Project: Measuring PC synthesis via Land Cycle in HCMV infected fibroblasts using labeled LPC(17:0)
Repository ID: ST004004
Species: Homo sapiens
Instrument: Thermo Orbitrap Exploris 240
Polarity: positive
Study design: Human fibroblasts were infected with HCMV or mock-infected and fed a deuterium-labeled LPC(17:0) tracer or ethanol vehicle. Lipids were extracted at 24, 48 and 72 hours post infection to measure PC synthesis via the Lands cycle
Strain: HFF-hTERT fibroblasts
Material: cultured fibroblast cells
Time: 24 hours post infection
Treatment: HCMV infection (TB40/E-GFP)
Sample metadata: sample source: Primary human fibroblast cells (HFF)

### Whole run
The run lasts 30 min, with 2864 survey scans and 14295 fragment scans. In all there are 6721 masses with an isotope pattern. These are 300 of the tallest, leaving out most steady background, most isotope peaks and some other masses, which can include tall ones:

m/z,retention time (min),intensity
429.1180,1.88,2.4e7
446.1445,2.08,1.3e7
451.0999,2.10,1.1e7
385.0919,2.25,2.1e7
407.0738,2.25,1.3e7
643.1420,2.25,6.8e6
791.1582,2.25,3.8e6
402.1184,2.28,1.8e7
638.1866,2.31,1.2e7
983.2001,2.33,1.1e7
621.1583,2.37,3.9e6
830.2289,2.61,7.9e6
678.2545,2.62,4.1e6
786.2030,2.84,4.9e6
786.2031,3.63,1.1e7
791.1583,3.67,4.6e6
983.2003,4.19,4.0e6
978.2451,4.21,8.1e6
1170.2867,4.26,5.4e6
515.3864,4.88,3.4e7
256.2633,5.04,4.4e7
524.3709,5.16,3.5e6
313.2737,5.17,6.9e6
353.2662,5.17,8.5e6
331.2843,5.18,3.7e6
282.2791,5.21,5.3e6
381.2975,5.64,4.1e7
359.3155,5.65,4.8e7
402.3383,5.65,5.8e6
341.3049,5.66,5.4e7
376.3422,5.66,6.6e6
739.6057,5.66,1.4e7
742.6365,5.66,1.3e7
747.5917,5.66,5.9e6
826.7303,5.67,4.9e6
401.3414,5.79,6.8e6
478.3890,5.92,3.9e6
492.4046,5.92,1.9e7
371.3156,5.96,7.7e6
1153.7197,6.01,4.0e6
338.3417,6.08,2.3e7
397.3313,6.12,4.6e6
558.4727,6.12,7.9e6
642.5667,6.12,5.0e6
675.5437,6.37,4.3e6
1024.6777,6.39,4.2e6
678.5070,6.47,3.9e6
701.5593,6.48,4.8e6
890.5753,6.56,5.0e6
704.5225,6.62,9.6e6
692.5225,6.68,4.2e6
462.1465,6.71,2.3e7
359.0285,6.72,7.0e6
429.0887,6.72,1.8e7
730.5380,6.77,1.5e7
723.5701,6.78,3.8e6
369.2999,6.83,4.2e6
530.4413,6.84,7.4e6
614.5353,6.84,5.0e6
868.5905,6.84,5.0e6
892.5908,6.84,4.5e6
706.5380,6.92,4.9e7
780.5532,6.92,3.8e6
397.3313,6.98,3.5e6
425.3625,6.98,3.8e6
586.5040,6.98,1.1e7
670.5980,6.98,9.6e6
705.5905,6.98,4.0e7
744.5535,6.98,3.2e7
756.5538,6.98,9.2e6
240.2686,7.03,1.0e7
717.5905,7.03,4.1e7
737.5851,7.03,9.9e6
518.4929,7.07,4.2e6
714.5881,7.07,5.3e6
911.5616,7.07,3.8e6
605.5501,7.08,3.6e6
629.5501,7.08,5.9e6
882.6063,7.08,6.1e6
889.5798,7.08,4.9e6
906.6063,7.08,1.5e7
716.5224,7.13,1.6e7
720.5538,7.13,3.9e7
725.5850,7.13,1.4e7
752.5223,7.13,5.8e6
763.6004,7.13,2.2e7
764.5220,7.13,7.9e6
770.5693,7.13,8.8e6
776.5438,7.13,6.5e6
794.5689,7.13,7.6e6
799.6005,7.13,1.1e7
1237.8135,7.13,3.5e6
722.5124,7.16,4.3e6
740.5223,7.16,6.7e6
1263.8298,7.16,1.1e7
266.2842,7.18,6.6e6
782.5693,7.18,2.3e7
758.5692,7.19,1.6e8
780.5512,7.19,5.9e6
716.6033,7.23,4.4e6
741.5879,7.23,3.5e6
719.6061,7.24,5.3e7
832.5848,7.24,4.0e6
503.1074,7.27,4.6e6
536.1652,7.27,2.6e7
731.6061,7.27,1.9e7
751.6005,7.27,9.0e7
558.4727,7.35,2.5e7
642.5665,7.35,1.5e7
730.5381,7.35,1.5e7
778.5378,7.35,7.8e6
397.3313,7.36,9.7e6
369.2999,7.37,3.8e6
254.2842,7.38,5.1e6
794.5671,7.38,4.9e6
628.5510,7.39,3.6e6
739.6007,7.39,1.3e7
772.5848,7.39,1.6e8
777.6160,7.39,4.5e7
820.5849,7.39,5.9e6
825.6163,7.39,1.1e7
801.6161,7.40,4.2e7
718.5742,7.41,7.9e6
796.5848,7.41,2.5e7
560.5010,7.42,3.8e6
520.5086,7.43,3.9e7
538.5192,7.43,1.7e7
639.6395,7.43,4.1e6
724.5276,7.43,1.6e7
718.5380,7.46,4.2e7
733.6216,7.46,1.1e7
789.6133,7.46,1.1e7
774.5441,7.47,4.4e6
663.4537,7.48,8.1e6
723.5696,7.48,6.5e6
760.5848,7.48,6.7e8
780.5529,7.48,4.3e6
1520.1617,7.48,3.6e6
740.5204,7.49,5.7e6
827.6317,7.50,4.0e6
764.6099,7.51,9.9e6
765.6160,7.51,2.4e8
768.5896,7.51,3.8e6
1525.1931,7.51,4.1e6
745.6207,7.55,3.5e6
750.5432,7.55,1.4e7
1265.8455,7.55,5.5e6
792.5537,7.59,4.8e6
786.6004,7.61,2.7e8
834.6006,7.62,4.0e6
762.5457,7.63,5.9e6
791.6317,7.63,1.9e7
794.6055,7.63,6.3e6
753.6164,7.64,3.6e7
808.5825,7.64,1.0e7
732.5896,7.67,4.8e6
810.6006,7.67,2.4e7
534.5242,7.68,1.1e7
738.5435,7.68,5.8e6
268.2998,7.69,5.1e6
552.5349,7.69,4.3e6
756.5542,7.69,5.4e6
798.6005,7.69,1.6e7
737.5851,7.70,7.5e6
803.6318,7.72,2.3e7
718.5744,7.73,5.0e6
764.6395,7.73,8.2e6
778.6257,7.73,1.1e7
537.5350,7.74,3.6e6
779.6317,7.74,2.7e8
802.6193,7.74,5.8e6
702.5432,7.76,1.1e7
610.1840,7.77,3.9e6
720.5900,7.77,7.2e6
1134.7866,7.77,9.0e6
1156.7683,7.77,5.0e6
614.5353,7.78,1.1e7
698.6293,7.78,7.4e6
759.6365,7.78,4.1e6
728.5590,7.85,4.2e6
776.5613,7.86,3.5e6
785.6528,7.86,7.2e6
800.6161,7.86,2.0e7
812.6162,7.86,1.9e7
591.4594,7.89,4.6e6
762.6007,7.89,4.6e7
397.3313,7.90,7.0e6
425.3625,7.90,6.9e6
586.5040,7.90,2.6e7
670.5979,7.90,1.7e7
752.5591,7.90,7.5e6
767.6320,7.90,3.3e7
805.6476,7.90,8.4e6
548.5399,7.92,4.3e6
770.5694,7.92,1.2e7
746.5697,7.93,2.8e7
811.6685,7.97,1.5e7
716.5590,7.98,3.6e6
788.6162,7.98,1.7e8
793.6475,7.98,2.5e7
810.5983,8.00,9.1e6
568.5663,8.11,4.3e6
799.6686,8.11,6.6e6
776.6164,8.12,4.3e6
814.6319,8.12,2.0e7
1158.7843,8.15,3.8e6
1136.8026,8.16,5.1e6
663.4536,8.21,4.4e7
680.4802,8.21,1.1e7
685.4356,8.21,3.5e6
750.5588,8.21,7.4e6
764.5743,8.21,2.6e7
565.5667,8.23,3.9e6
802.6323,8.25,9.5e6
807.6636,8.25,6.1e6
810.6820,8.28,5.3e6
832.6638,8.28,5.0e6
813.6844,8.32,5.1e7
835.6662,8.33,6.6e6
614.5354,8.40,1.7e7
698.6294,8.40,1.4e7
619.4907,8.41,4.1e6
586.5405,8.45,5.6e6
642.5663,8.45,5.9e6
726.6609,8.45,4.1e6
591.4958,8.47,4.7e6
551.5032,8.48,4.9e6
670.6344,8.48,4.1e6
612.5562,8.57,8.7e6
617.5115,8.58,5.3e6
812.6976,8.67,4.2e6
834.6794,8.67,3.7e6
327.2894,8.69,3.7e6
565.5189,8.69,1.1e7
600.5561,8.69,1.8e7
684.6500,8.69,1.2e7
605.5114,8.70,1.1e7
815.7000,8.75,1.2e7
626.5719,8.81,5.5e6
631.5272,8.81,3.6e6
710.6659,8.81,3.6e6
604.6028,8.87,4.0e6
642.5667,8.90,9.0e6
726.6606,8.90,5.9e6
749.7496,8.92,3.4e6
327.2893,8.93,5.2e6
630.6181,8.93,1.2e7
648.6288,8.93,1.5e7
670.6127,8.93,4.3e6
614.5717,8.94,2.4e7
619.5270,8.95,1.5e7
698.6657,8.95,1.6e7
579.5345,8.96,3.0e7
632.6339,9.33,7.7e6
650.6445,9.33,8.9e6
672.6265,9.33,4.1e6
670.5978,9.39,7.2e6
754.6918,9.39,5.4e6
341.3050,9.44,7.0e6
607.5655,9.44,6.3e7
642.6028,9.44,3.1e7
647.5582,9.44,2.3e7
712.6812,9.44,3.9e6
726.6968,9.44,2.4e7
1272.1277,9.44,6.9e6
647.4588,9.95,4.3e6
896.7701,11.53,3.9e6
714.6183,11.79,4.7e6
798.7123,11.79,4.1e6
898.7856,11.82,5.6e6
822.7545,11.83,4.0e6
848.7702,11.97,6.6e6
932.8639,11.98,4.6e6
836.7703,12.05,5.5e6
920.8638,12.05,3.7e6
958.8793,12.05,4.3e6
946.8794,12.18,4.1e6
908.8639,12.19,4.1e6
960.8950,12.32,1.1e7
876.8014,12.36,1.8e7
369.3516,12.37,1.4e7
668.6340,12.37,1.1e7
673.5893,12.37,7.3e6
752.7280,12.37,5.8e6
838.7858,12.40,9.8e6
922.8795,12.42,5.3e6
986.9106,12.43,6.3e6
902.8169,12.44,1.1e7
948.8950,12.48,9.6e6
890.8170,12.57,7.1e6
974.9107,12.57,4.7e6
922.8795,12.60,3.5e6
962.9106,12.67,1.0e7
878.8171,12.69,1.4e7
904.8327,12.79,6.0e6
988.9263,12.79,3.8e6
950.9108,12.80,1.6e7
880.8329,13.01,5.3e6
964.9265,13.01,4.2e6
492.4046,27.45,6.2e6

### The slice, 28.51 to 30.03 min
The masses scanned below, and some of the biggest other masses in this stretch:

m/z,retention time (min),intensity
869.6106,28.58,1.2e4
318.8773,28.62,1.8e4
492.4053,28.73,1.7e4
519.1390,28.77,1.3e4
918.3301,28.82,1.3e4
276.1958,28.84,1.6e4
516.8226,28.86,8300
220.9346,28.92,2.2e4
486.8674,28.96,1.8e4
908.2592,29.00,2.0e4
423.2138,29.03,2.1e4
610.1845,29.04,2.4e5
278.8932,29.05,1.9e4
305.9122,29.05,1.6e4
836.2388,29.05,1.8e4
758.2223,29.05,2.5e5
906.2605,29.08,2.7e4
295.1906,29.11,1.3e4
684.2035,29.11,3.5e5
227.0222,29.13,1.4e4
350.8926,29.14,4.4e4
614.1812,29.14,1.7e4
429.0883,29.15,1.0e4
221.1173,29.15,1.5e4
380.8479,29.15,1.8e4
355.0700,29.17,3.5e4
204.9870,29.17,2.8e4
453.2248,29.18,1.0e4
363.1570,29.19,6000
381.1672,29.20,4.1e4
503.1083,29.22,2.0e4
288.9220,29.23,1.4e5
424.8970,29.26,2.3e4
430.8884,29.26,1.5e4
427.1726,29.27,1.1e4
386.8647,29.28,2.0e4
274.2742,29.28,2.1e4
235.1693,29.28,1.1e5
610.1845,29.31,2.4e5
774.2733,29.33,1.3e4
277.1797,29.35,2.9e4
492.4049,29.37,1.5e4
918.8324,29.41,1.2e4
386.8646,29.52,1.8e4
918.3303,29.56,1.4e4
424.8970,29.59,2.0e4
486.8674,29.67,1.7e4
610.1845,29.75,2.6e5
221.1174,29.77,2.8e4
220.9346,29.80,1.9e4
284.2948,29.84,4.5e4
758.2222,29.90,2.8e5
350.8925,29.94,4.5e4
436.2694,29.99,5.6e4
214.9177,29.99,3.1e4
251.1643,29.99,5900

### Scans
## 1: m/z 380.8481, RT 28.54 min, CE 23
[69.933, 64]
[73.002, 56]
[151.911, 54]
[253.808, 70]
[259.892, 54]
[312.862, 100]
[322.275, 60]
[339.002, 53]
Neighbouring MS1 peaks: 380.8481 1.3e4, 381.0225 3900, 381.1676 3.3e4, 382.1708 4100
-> Likely inorganic or metal-containing ion. Confidence 0.65. The spectrum may be mixed.

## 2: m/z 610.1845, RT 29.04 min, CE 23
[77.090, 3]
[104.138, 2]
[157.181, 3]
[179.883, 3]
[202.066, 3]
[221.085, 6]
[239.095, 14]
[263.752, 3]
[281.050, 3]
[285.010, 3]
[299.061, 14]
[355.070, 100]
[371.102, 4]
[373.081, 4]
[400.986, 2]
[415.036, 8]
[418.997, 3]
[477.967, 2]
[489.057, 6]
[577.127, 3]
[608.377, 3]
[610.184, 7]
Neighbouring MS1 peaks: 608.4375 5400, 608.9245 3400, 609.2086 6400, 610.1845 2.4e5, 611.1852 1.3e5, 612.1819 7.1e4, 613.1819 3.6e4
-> Likely siloxane background ion. Confidence 0.95.

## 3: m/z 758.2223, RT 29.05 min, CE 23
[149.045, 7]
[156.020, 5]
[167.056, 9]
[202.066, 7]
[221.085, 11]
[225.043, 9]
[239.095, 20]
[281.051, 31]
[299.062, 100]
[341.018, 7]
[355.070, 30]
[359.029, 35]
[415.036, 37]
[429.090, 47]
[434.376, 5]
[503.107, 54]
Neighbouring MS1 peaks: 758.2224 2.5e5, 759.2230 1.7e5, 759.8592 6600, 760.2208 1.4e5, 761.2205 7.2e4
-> No annotation.

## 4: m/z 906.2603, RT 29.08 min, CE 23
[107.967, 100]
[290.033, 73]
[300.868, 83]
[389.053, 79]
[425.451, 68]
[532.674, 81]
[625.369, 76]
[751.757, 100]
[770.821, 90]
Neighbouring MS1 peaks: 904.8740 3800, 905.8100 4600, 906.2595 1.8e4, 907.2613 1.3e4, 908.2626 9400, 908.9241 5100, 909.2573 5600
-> Likely siloxane background ion. A better scan would help confirm this. Confidence 0.93.

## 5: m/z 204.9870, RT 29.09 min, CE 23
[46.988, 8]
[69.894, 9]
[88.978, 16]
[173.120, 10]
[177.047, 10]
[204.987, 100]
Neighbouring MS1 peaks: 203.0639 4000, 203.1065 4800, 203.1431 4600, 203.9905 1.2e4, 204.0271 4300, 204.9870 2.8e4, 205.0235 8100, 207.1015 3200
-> Likely inorganic or metal-containing ion. Confidence 0.65.

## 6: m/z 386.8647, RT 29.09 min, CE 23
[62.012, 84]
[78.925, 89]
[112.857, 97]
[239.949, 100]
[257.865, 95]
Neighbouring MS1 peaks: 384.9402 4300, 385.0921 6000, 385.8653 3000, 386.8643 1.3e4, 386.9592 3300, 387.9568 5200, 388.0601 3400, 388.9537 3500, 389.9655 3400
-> Likely inorganic or metal-containing ion. Confidence 0.65.

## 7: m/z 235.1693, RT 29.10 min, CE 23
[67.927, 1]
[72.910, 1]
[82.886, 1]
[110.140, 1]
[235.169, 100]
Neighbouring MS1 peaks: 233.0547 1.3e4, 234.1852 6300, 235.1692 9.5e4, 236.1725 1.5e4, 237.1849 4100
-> Tentative composition C15H23O2+. A better scan would help confirm this.

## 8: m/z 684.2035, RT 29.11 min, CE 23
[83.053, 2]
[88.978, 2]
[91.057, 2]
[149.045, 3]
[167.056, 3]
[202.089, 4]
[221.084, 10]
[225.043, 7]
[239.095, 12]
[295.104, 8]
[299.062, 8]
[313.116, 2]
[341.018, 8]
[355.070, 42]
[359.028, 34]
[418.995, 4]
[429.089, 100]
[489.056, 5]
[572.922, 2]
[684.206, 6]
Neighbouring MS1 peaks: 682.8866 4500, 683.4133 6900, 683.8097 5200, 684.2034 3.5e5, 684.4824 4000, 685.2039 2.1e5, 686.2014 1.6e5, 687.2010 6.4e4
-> Likely siloxane background ion. Confidence 0.95.

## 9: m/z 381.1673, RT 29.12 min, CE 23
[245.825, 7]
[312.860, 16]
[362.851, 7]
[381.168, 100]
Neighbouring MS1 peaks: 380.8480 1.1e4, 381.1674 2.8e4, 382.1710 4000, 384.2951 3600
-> Tentative composition C21H26NaO5+. This ion alone may not settle the call.

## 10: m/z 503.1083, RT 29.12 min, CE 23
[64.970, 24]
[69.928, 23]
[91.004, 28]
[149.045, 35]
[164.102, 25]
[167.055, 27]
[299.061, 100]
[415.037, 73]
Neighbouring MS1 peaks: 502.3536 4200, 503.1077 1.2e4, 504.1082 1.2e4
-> Likely siloxane background ion. Confidence 0.95.

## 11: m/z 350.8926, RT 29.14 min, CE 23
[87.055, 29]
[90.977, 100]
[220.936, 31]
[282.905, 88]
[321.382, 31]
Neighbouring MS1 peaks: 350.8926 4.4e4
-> Likely inorganic or metal-containing ion. Confidence 0.65.

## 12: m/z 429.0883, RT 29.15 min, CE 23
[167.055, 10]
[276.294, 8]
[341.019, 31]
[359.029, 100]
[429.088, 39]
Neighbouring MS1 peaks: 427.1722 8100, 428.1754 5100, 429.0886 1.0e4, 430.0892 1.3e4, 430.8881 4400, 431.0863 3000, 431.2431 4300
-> Likely siloxane background ion. A better scan would help confirm this. Confidence 0.93.

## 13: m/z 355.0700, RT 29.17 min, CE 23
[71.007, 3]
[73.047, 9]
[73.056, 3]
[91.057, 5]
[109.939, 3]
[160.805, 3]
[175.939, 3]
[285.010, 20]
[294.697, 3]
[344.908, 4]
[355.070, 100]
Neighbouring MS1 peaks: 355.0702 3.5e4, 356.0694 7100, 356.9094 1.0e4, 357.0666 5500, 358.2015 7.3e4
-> Likely siloxane background ion. Confidence 0.95.

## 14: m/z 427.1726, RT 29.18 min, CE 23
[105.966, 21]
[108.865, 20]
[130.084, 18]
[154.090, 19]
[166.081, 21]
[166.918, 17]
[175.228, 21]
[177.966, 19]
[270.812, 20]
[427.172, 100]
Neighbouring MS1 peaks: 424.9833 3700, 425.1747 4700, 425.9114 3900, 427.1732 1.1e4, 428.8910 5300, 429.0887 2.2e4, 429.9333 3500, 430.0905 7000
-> Tentative composition C22H28NaO7+. This ion alone may not settle the call. Much of the strong signal is not assigned to this ion.

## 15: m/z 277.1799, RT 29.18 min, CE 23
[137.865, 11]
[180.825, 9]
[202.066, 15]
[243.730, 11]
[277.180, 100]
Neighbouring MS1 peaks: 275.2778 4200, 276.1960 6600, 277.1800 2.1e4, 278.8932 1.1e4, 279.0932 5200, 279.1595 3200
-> Composition C17H25O3+; not identified further. A better scan would help confirm this.

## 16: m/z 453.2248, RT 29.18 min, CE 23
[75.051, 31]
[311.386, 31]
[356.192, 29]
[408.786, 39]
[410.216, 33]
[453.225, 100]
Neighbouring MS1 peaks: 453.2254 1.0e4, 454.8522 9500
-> Tentative composition C25H34NaO6+. Much of the strong signal is not assigned to this ion.

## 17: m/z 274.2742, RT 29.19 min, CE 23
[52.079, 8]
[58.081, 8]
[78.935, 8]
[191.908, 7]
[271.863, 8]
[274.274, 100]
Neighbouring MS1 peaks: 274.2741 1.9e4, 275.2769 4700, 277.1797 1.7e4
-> Tentative composition C16H36NO2+.

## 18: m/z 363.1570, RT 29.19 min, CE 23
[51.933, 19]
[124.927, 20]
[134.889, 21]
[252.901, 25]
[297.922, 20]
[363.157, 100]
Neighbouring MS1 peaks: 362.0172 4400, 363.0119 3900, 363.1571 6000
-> Tentative composition C21H24NaO4+. This ion alone may not settle the call. Much of the strong signal is not assigned to this ion.

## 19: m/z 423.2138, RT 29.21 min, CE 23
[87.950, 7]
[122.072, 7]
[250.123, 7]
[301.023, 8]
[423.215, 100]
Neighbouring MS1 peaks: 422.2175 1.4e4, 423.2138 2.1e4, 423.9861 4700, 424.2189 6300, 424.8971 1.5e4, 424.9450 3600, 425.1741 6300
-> Tentative composition C24H32NaO5+. This ion alone may not settle the call.

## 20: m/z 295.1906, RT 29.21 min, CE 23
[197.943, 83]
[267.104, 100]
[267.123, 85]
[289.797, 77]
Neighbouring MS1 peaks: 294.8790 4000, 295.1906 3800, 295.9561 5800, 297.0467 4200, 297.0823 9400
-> Tentative composition C17H27O4+. This ion alone may not settle the call. Much of the strong signal is not assigned to this ion. The spectrum may be mixed.

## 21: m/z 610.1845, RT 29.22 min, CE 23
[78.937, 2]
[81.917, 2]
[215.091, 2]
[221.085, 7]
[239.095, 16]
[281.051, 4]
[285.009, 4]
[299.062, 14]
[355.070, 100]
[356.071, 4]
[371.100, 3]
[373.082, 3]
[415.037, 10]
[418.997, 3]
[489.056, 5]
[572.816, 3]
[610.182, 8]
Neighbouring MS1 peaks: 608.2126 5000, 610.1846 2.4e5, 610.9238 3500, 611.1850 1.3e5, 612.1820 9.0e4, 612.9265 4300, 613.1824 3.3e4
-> Likely siloxane background ion. Confidence 0.95.

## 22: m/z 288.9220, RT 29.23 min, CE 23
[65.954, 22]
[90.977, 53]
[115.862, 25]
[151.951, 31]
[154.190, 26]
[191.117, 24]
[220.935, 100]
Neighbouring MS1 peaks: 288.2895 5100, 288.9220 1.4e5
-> Likely inorganic or metal-containing ion. Confidence 0.65.

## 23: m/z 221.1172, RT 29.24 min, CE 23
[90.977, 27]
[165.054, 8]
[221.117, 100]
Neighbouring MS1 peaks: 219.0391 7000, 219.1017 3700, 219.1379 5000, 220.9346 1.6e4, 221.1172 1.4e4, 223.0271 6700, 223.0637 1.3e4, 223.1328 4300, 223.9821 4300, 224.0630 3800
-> Tentative composition C13H17O3+. May be an in-source fragment. The spectrum may be mixed.

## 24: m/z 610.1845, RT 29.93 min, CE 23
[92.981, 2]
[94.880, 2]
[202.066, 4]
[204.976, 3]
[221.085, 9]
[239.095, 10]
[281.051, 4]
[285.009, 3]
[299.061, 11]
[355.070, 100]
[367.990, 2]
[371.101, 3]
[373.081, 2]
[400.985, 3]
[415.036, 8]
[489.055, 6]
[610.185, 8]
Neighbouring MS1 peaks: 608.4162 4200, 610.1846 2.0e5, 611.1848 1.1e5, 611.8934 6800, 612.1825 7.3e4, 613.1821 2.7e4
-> Likely siloxane background ion. Confidence 0.95.

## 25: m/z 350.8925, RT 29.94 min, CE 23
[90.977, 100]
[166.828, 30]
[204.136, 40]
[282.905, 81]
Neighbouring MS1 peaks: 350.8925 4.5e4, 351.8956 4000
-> Likely inorganic or metal-containing ion. Confidence 0.65.

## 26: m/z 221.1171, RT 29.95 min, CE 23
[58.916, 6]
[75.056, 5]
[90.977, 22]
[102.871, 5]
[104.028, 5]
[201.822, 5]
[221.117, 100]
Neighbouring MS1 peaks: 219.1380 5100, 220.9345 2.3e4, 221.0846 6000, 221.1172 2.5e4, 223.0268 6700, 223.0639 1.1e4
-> Tentative composition C13H17O3+. May be an in-source fragment. The spectrum may be mixed.

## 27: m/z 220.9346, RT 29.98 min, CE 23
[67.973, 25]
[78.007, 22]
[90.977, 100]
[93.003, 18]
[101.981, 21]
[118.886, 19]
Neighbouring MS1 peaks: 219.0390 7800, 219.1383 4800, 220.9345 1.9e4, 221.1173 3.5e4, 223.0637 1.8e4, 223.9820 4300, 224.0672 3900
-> Likely inorganic or metal-containing ion. Confidence 0.65. The spectrum may be mixed.

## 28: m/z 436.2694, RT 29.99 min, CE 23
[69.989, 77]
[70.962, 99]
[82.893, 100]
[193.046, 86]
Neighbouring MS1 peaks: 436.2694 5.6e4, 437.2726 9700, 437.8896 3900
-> Tentative composition C24H38NO6+. A better scan would help confirm this. Much of the strong signal is not assigned to this ion.

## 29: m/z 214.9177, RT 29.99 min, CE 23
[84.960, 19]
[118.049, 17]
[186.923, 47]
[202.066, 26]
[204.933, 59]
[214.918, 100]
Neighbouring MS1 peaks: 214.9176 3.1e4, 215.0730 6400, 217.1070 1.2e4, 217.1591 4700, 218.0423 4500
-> Likely inorganic or metal-containing ion. Confidence 0.65.

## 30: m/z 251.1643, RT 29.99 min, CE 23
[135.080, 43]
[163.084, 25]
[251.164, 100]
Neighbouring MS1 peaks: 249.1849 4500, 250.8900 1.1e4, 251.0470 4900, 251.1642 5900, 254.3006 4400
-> Tentative composition C15H23O3+. A better scan would help confirm this. Confidence 0.88. The spectrum may be mixed.
Peak assignments: 251.164 C15H23O3+ precursor; 135.080 C9H11O+

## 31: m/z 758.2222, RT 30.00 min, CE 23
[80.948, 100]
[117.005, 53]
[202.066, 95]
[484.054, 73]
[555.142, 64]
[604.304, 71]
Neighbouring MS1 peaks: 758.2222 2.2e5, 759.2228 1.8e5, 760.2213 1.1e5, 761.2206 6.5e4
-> Likely siloxane background ion. A better scan would help confirm this. Confidence 0.93.

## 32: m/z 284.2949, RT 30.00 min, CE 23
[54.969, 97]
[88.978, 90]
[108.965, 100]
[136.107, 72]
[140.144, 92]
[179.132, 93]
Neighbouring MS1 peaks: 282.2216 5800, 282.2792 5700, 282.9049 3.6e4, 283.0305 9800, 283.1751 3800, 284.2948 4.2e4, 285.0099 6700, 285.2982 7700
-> Tentative composition C18H38NO+. Much of the strong signal is not assigned to this ion.

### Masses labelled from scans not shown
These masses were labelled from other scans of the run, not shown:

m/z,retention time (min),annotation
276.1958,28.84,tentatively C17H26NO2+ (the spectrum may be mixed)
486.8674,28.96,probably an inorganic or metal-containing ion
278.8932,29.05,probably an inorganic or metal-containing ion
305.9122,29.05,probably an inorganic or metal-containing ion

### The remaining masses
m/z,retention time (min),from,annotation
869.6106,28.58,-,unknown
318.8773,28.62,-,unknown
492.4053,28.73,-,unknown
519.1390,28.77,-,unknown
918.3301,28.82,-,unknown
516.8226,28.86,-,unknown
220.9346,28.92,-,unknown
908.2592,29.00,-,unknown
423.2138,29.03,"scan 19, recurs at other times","tentatively C24H32NaO5+ (perhaps background, or a peak's tail)"
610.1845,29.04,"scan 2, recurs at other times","probably a siloxane background ion (perhaps background, or a peak's tail)"
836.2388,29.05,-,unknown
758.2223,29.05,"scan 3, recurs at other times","unknown (perhaps background, or a peak's tail)"
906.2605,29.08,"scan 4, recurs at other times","probably a siloxane background ion (perhaps background, or a peak's tail)"
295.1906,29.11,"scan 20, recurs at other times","tentatively C17H27O4+ (the spectrum may be mixed) (perhaps background, or a peak's tail)"
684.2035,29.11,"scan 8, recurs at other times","probably a siloxane background ion (perhaps background, or a peak's tail)"
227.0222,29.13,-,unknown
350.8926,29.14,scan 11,probably an inorganic or metal-containing ion
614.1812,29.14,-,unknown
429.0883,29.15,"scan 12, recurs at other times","probably a siloxane background ion (perhaps background, or a peak's tail)"
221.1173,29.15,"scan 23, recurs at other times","tentatively C13H17O3+ (the spectrum may be mixed) (perhaps background, or a peak's tail)"
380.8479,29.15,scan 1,probably an inorganic or metal-containing ion
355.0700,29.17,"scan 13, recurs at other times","probably a siloxane background ion (perhaps background, or a peak's tail)"
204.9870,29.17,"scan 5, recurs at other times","probably an inorganic or metal-containing ion (perhaps background, or a peak's tail)"
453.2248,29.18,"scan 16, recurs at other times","tentatively C25H34NaO6+ (the spectrum may be mixed) (perhaps background, or a peak's tail)"
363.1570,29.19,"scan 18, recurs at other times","tentatively C21H24NaO4+ (the spectrum may be mixed) (perhaps background, or a peak's tail)"
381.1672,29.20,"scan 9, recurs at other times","tentatively C21H26NaO5+ (perhaps background, or a peak's tail)"
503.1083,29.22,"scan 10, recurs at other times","probably a siloxane background ion (perhaps background, or a peak's tail)"
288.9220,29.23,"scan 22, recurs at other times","probably an inorganic or metal-containing ion (perhaps background, or a peak's tail)"
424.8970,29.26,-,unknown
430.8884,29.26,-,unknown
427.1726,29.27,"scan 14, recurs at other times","tentatively C22H28NaO7+ (the spectrum may be mixed) (perhaps background, or a peak's tail)"
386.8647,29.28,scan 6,probably an inorganic or metal-containing ion
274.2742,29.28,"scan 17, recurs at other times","tentatively C16H36NO2+ (perhaps background, or a peak's tail)"
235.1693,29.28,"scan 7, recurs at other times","tentatively C15H23O2+ (perhaps background, or a peak's tail)"
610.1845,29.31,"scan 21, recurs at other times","probably a siloxane background ion (perhaps background, or a peak's tail)"
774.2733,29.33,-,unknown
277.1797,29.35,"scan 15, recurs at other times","probably C17H25O3+ (perhaps background, or a peak's tail)"
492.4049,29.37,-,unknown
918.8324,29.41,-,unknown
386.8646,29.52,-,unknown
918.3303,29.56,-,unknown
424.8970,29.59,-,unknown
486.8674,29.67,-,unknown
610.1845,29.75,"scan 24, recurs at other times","probably a siloxane background ion (perhaps background, or a peak's tail)"
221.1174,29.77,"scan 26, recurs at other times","tentatively C13H17O3+ (the spectrum may be mixed) (perhaps background, or a peak's tail)"
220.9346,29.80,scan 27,probably an inorganic or metal-containing ion
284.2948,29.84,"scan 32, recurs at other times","tentatively C18H38NO+ (the spectrum may be mixed) (perhaps background, or a peak's tail)"
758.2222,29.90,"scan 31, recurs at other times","probably a siloxane background ion (perhaps background, or a peak's tail)"
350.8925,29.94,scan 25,probably an inorganic or metal-containing ion
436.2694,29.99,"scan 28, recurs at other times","tentatively C24H38NO6+ (the spectrum may be mixed) (perhaps background, or a peak's tail)"
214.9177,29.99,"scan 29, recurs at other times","probably an inorganic or metal-containing ion (perhaps background, or a peak's tail)"
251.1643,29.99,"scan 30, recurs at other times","tentatively C15H23O3+ (the spectrum may be mixed) (perhaps background, or a peak's tail)"